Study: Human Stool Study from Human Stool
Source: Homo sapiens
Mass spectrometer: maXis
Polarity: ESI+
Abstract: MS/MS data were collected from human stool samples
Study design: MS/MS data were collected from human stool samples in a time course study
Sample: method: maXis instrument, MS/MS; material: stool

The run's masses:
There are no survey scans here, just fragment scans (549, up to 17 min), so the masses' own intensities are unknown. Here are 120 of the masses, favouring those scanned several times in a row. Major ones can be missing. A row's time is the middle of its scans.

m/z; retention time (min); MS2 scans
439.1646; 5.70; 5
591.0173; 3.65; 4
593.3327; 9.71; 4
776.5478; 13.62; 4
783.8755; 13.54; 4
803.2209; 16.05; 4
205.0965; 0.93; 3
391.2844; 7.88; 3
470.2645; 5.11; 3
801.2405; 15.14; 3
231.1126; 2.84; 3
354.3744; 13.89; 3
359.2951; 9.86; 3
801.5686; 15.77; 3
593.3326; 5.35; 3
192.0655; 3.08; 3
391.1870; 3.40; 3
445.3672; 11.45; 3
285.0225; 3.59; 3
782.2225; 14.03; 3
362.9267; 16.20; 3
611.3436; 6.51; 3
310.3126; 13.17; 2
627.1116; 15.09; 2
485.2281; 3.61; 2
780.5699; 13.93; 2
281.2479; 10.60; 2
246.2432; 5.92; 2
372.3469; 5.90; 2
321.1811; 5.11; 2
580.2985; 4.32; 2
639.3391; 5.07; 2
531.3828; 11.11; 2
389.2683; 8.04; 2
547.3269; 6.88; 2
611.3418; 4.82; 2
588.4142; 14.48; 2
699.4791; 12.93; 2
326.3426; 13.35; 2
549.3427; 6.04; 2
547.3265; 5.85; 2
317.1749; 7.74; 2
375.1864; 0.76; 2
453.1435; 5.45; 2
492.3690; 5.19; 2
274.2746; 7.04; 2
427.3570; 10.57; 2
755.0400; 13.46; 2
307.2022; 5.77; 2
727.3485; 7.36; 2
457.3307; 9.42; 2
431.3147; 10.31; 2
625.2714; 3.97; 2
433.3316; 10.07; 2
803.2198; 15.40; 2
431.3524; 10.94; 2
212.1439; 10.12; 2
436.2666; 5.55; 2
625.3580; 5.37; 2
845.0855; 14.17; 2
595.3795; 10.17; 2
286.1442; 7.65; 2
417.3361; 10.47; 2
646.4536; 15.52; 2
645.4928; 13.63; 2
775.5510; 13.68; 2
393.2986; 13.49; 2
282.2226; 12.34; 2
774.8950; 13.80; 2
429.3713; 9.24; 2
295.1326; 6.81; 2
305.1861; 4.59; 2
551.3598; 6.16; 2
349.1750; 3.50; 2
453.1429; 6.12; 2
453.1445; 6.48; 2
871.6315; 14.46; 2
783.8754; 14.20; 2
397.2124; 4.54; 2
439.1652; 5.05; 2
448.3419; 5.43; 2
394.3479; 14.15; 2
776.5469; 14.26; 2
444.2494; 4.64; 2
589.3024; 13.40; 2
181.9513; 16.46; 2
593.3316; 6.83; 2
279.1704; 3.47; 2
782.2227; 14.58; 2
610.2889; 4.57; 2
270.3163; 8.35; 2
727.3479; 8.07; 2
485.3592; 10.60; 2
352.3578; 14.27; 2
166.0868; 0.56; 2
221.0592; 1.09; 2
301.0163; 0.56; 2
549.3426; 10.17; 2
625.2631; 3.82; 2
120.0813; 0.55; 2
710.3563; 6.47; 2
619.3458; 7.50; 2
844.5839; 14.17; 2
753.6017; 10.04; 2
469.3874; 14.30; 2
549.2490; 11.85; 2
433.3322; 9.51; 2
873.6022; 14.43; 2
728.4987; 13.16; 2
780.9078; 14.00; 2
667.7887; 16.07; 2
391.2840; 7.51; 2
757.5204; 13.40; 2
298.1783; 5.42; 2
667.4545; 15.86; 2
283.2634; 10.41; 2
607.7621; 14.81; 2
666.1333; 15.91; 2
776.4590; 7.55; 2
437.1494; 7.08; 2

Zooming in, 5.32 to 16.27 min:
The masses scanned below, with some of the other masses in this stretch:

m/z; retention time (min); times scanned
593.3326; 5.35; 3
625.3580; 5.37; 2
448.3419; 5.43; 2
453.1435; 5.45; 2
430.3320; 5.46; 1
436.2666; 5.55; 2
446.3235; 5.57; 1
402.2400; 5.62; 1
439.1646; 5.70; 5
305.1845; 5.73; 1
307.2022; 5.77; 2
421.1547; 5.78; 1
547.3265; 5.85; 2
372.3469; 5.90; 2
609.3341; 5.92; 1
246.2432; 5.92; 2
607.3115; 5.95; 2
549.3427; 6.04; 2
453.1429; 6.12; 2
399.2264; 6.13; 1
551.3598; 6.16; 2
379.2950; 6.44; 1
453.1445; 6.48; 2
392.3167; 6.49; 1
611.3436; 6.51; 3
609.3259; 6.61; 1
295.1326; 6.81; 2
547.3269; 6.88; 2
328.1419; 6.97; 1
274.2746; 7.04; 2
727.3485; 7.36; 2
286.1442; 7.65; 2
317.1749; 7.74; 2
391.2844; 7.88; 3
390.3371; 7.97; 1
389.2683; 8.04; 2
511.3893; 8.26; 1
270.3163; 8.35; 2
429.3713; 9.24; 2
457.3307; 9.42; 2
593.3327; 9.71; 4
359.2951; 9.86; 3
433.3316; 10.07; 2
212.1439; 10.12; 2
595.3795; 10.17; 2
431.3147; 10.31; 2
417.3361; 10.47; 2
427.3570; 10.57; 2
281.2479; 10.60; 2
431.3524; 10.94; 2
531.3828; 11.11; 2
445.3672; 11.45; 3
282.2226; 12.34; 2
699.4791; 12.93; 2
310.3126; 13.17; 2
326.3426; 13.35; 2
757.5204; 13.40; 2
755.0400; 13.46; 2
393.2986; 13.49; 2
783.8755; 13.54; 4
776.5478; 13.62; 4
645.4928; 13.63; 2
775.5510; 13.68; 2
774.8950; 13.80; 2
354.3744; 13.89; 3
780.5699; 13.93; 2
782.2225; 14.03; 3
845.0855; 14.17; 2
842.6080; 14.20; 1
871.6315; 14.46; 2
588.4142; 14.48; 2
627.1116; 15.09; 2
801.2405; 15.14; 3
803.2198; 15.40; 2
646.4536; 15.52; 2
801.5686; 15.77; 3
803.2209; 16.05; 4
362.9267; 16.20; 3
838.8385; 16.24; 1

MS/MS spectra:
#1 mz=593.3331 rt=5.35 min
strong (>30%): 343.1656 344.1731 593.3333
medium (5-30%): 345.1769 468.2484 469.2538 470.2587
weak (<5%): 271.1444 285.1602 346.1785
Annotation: Likely formula C33H44N4O6 ([M+H]+, ion C33H45N4O6+). Estimated probability 0.73.
Candidates for C33H44N4O6 [M+H]+, with the chance of each:
- 16% CCC1=C(C)C(Cc2[nH]c(C=C3N=C(CC4NC(=O)C(C)C4CC)C(C)=C3CCC(=O)O)c(CCC(=O)O)c2C)NC1=O (in silico)
- 84% none of these

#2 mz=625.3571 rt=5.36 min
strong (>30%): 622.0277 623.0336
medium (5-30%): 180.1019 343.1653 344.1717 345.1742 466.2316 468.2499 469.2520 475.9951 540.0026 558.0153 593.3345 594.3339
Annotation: Ion formula C34H49N4O7+; adduct and structure open. This scan alone may not settle the call. Some main peaks are unassigned, so the spectrum may be mixed.

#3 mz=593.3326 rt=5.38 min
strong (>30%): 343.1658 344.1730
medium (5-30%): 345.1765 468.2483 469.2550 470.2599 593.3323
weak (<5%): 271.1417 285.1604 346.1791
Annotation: Likely formula C33H44N4O6 ([M+H]+, ion C33H45N4O6+). Estimated probability 0.73.
Peak assignments:
- m/z 593.3323 C33H45N4O6+ (precursor)
- m/z 469.2550 C28H37O6+ loss of C5H8N4
Candidates for C33H44N4O6 [M+H]+, with the chance of each:
- 16% CCC1=C(C)C(Cc2[nH]c(C=C3N=C(CC4NC(=O)C(C)C4CC)C(C)=C3CCC(=O)O)c(CCC(=O)O)c2C)NC1=O (in silico)
- 84% none of these

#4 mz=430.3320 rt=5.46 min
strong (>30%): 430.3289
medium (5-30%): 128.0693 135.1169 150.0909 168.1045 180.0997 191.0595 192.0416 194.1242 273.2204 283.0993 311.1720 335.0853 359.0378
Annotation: Best ion formula, uncertain: C27H44NO3+.

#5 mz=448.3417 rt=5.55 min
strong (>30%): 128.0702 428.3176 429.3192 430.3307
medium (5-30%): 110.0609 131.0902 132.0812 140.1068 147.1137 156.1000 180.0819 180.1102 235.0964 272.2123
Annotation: Best ion formula, uncertain: C27H46NO4+. Estimated probability 0.80.
Peak assignments:
- m/z 430.3307 C27H44NO3+ loss of H2O
- m/z 235.0964 C13H15O4+
- m/z 180.0819 C13H10N+
- m/z 140.1068 C8H14NO+
- m/z 132.0812 C9H10N+
- m/z 128.0702 C6H10NO2+
- m/z 110.0609 C6H8NO+
Candidates for C27H45NO4 [M+H]+, with the chance of each:
- 14% Isoesculeogenin A, CC1C2C(CC3C4CCC5CC(O)CCC5(C)C4CCC32C)OC12NCC(CO)CC2O
- 5% Esculeogenin B, CC1C2NCC(CO)CC2(O)OC2CC3C4CCC5CC(O)CCC5(C)C4CCC3(C)C21
- 3% CC1CNC(C(C)C2C(O)CC3C4CCC5C(=O)C(O)CCC5(C)C4CCC32C)C(O)C1
- 78% none of these

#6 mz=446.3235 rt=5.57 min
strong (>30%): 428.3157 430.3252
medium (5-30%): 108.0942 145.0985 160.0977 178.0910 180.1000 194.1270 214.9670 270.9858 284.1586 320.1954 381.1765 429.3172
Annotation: Best ion formula, uncertain: C27H44NO4+. This scan alone may not settle the call. Some main peaks are unassigned, so the spectrum may be mixed.

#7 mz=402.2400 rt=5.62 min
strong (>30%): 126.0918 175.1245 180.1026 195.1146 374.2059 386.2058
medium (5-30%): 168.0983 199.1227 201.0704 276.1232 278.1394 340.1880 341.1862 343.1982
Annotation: Neutral losses: C2H4 to 374.2059. Tentative formulas, best first: C22H32N3O4+ 0.09. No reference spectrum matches.

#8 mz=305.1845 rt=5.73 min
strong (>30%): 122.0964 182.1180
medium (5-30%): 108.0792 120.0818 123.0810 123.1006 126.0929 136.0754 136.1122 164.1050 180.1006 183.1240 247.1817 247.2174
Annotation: Fragments with one fitting formula: 126.0929 C7H12NO+. Tentative formulas, best first: C17H25N2O3+ 0.41. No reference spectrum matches.

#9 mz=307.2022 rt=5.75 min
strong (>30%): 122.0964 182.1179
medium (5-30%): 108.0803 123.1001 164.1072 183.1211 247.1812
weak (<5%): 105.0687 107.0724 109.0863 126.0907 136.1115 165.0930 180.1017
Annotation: Best ion formula, uncertain: C17H27N2O3+. Estimated probability 0.51.
Peak assignments:
- m/z 247.1812 C15H23N2O+ loss of C2H4O2
- m/z 182.1179 C10H16NO2+ loss of C7H11NO
- m/z 164.1072 C10H14NO+ loss of C7H13NO2
- m/z 126.0907 C7H12NO+ loss of C10H15NO2
- m/z 122.0964 C8H12N+ loss of C9H15NO3
- m/z 108.0803 C7H10N+ loss of C10H17NO3
- m/z 105.0687 C8H9+

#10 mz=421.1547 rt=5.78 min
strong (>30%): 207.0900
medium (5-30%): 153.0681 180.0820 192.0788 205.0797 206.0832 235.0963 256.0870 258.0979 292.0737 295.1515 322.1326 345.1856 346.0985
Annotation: Likely Losartan Carboxaldehyde, CCCCc1nc(Cl)c(C=O)n1Cc1ccc(-c2ccccc2-c2nn[nH]n2)cc1 (C22H21ClN6O, [M+H]+). Estimated probability 0.79. Class: Azoles.
Peak assignments:
- m/z 345.1856 C20H21N6+ loss of C2HClO
- m/z 235.0963 C14H11N4+ loss of C8H11ClN2O
- m/z 207.0900 C14H11N2+
- m/z 205.0797 C13H14Cl+
- m/z 192.0788 C14H10N+
- m/z 180.0820 C13H10N+
- m/z 153.0681 C12H9+
Candidates for C22H21ClN6O [M+H]+, with the chance of each:
- 79% Losartan Carboxaldehyde, CCCCc1nc(Cl)c(C=O)n1Cc1ccc(-c2ccccc2-c2nn[nH]n2)cc1
- 21% none of these

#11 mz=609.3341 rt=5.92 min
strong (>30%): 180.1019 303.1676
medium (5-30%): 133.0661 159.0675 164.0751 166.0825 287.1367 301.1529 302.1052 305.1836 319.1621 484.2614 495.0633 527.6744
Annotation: Best ion formula, uncertain: C33H45N4O7+. This scan alone may not settle the call. Estimated probability 0.58.
Peak assignments:
- m/z 484.2614 C30H34N3O3+
- m/z 180.1019 C10H14NO2+
- m/z 166.0825 C4H12N3O4+
- m/z 159.0675 C8H7N4+
- m/z 133.0661 C9H9O+
Candidates for C33H44N4O7 [M+H]+, with the chance of each:
- 16% CCC1=C(C)C(Cc2[nH]c(Cc3[nH]c(CC4NC(=O)C(C)=C4CCO)c(C)c3CCC(=O)O)c(CCC(=O)O)c2C)NC1=O
- 84% none of these

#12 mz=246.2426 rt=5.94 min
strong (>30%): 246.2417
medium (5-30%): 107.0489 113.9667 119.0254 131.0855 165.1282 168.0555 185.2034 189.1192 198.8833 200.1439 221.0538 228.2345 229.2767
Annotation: Best ion formula, uncertain: C14H32NO2+. Some main peaks are unassigned, so the spectrum may be mixed.

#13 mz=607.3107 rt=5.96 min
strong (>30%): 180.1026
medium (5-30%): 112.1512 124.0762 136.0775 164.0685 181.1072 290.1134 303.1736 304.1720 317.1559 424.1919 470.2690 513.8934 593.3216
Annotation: Likely formula C33H42N4O7 ([M+H]+, ion C33H43N4O7+). Estimated probability 0.83. Class: Tetrapyrroles and derivatives. This scan alone may not settle the call.
Peak assignments:
- m/z 290.1134 C14H16N3O4+
- m/z 180.1026 C10H14NO2+
- m/z 136.0775 C8H10NO+
- m/z 124.0762 C7H10NO+

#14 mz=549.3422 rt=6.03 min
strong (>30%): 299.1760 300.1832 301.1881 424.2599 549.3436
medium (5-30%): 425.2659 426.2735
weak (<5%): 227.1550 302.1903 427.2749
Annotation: Likely formula C32H44N4O4 ([M+H]+, ion C32H45N4O4+). Estimated probability 0.83. Class: Tetrapyrroles and derivatives. This scan alone may not settle the call.
Peak assignments:
- m/z 549.3436 C32H45N4O4+ (precursor)
- m/z 426.2735 C25H36N3O3+ loss of C7H9NO
- m/z 425.2659 C27H37O4+ loss of C5H8N4

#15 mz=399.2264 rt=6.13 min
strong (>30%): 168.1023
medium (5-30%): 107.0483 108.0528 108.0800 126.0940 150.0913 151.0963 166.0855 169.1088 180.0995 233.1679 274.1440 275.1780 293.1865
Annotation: Likely formula C23H30N2O4 ([M+H]+, ion C23H31N2O4+). Estimated probability 0.81.
Peak assignments:
- m/z 274.1440 C16H20NO3+ loss of C7H11NO
- m/z 168.1023 C9H14NO2+
- m/z 166.0855 C9H12NO2+
- m/z 150.0913 C9H12NO+
- m/z 108.0800 C7H10N+
- m/z 107.0483 C7H7O+

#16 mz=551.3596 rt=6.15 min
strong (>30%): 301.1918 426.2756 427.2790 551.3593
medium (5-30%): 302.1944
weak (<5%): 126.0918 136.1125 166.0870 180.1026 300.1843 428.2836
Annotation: Best ion formula, uncertain: C32H47N4O4+. Estimated probability 0.50.
Peak assignments:
- m/z 551.3593 C32H47N4O4+ (precursor)
- m/z 126.0918 C7H12NO+

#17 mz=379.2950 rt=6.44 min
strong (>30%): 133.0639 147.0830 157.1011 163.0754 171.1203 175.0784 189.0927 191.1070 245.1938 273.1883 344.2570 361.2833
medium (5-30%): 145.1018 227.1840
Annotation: Neutral losses: H2O to 361.2833, H2O + NH3 to 344.2570. Tentative formulas, best first: C22H39N2O3+ 0.76. If right, neutral C22H38N2O3, [M+H]+. If C22H39N2O3+: peaks explained: 361.2833 C22H37N2O2+, 344.2570 C22H34NO2+, 191.1070 C12H15O2+, 189.0927 C12H13O2+, 163.0754 C10H11O2+, 157.1011 C12H13+, 145.1018 C11H13+, 133.0639 C9H9O+. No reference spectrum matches.

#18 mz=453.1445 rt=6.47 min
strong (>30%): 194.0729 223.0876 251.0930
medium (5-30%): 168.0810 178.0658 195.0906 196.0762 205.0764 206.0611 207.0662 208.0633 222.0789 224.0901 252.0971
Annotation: Likely formula C22H21ClN6O3 ([M+H]+, ion C22H22ClN6O3+). Estimated probability 0.94. Class: Benzene and substituted derivatives.
Peak assignments:
- m/z 206.0611 C14H8NO+
- m/z 196.0762 C13H10NO+
- m/z 178.0658 C13H8N+
- m/z 168.0810 C12H10N+
Candidates for C22H21ClN6O3 [M+H]+, with the chance of each:
- 9% CCCCc1nc(Cl)c(C(=O)O)n1Cc1ccc(-c2ccccc2-c2nn[nH]n2)c(O)c1 (in silico)
- 8% CCCCc1nc(Cl)c(C(=O)O)n1Cc1ccc(-c2ccc(O)cc2-c2nn[nH]n2)cc1
- 4% CCCCc1nc(Cl)c(C(=O)O)n1Cc1ccc(-c2cc(O)ccc2-c2nn[nH]n2)cc1 (in silico)
- 79% none of these

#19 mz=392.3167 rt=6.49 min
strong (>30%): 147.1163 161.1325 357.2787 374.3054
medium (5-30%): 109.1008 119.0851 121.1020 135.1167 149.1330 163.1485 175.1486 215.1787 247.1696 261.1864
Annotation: Best ion formula, uncertain: C24H42NO3+. This scan alone may not settle the call. Estimated probability 0.80.
Peak assignments:
- m/z 374.3054 C24H40NO2+ loss of H2O
- m/z 357.2787 C24H37O2+ loss of H2O + NH3
- m/z 261.1864 C17H25O2+ loss of C7H17NO
- m/z 247.1696 C16H23O2+ loss of C8H19NO
- m/z 215.1787 C16H23+ loss of C8H19NO3
- m/z 175.1486 C13H19+
- m/z 163.1485 C12H19+
- m/z 161.1325 C12H17+
- m/z 149.1330 C11H17+
- m/z 147.1163 C11H15+
- m/z 135.1167 C10H15+
- m/z 121.1020 C9H13+
- m/z 119.0851 C9H11+
- m/z 109.1008 C8H13+

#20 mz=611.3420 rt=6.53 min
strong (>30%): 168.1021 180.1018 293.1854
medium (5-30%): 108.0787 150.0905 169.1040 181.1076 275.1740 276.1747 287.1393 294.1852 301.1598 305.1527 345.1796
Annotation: Likely formula C33H46N4O7 ([M+H]+, ion C33H47N4O7+). Estimated probability 0.79. Class: Tetrapyrroles and derivatives. This scan alone may not settle the call.
Peak assignments:
- m/z 301.1598 C22H21O+
- m/z 294.1852 C20H24NO+
- m/z 287.1393 C16H19N2O3+
- m/z 180.1018 C10H14NO2+
- m/z 168.1021 C9H14NO2+
- m/z 150.0905 C9H12NO+

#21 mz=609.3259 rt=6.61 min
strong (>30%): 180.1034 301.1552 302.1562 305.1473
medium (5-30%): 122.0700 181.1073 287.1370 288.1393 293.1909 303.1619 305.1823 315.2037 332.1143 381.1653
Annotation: Best ion formula, uncertain: C33H45N4O7+. The call may need more than this one scan. Estimated probability 0.56.
Peak assignments:
- m/z 305.1823 C12H25N4O5+
- m/z 293.1909 C21H25O+
- m/z 288.1393 C20H18NO+
- m/z 180.1034 C10H14NO2+
- m/z 122.0700 C6H8N3+

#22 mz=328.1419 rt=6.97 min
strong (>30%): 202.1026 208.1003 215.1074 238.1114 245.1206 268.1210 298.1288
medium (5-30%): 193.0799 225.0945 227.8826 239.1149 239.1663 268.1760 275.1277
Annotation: Neutral losses: C2H4O2 to 268.1210. No formula scored well. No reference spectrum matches.

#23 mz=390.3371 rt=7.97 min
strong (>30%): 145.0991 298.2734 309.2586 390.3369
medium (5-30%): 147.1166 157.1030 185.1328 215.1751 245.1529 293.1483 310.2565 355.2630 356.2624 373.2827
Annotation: Best ion formula, uncertain: C25H44NO2+. Some main peaks are unassigned, so the spectrum may be mixed.

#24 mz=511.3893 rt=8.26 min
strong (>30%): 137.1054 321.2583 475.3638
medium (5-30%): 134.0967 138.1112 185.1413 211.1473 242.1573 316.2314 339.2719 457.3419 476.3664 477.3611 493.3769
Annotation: Neutral losses: H2O to 493.3769. No formula scored well. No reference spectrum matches.

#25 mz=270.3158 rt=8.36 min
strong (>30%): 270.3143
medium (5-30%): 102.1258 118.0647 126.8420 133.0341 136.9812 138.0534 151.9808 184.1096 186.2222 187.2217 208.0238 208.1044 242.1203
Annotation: Best ion formula, uncertain: C18H40N+.

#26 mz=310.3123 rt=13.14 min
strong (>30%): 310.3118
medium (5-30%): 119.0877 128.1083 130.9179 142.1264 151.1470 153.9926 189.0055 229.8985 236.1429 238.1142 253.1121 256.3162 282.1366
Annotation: Best ion formula, uncertain: C20H40NO+. This scan alone may not settle the call.

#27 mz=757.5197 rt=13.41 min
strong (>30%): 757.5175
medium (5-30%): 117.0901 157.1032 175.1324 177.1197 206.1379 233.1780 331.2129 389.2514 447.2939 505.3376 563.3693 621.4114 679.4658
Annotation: No formula scored well. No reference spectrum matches.

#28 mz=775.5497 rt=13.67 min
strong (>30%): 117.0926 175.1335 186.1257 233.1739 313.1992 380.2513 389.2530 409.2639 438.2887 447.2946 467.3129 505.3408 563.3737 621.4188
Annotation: Fragments with one fitting formula: 117.0926 C6H13O2+. No formula scored well. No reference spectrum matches.

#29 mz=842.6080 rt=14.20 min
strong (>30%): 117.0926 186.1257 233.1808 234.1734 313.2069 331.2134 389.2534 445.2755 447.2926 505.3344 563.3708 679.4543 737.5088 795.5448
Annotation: Fragments with one fitting formula: 117.0926 C6H13O2+. No formula scored well. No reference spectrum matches.

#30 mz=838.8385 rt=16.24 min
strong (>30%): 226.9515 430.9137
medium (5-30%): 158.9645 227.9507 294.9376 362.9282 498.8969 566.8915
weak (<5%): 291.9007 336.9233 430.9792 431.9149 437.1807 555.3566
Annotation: Reads as salt cluster ion. Estimated probability 0.89.

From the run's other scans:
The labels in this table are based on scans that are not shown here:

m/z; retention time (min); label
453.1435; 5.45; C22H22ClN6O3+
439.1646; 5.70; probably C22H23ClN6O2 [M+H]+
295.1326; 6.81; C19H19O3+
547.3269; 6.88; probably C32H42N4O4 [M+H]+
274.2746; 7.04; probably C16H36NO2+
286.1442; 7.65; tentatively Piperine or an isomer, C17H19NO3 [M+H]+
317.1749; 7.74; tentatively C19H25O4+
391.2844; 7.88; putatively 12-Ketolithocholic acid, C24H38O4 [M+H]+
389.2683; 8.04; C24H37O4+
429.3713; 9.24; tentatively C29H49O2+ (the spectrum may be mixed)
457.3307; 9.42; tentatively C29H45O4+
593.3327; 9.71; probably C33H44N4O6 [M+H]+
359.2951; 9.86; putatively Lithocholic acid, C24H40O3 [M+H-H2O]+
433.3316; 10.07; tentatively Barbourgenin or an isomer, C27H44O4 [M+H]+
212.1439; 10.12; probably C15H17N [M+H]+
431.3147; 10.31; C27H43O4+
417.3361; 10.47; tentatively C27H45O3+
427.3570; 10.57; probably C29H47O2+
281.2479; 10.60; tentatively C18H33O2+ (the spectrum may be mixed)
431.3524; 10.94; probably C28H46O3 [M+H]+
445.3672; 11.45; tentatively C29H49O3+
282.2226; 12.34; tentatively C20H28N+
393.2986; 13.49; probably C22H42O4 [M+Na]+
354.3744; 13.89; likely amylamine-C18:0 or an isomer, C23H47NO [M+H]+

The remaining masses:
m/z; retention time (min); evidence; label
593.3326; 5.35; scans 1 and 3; probably C33H44N4O6 [M+H]+
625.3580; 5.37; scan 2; probably C34H49N4O7+ (the spectrum may be mixed)
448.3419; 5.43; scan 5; tentatively C27H46NO4+
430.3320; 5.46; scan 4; tentatively C27H44NO3+
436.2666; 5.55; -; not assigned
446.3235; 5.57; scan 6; tentatively C27H44NO4+ (the spectrum may be mixed)
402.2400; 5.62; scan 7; not assigned
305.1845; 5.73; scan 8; not assigned
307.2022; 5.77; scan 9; tentatively C17H27N2O3+
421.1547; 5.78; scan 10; likely Losartan Carboxaldehyde, C22H21ClN6O [M+H]+
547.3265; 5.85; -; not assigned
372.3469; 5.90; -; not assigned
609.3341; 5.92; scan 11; tentatively C33H45N4O7+
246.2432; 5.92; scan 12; tentatively C14H32NO2+ (the spectrum may be mixed)
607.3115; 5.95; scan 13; probably C33H42N4O7 [M+H]+
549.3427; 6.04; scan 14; probably C32H44N4O4 [M+H]+
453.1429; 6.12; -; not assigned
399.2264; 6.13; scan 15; probably C23H30N2O4 [M+H]+
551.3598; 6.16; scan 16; tentatively C32H47N4O4+
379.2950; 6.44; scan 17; not assigned
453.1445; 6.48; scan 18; probably C22H21ClN6O3 [M+H]+
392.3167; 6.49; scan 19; tentatively C24H42NO3+
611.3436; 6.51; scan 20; probably C33H46N4O7 [M+H]+
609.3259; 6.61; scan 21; tentatively C33H45N4O7+
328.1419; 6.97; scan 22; not assigned
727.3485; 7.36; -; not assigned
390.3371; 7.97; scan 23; tentatively C25H44NO2+ (the spectrum may be mixed)
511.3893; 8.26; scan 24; not assigned
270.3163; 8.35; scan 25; tentatively C18H40N+
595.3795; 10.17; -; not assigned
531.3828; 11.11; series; probably an ethoxylated polymer, one of a series with steps of C2H4O
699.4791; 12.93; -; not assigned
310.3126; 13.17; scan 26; tentatively C20H40NO+
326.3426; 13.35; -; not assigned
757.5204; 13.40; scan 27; not assigned
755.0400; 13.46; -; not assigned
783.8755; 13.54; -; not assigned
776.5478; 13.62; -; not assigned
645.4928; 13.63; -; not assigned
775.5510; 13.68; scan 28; not assigned
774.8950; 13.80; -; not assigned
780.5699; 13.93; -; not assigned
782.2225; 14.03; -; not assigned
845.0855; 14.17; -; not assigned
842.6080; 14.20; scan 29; not assigned
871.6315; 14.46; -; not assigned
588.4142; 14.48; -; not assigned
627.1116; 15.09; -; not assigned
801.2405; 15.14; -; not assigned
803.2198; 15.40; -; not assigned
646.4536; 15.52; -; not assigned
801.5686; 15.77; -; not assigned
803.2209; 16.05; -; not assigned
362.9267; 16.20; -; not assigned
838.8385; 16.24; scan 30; probably a salt cluster ion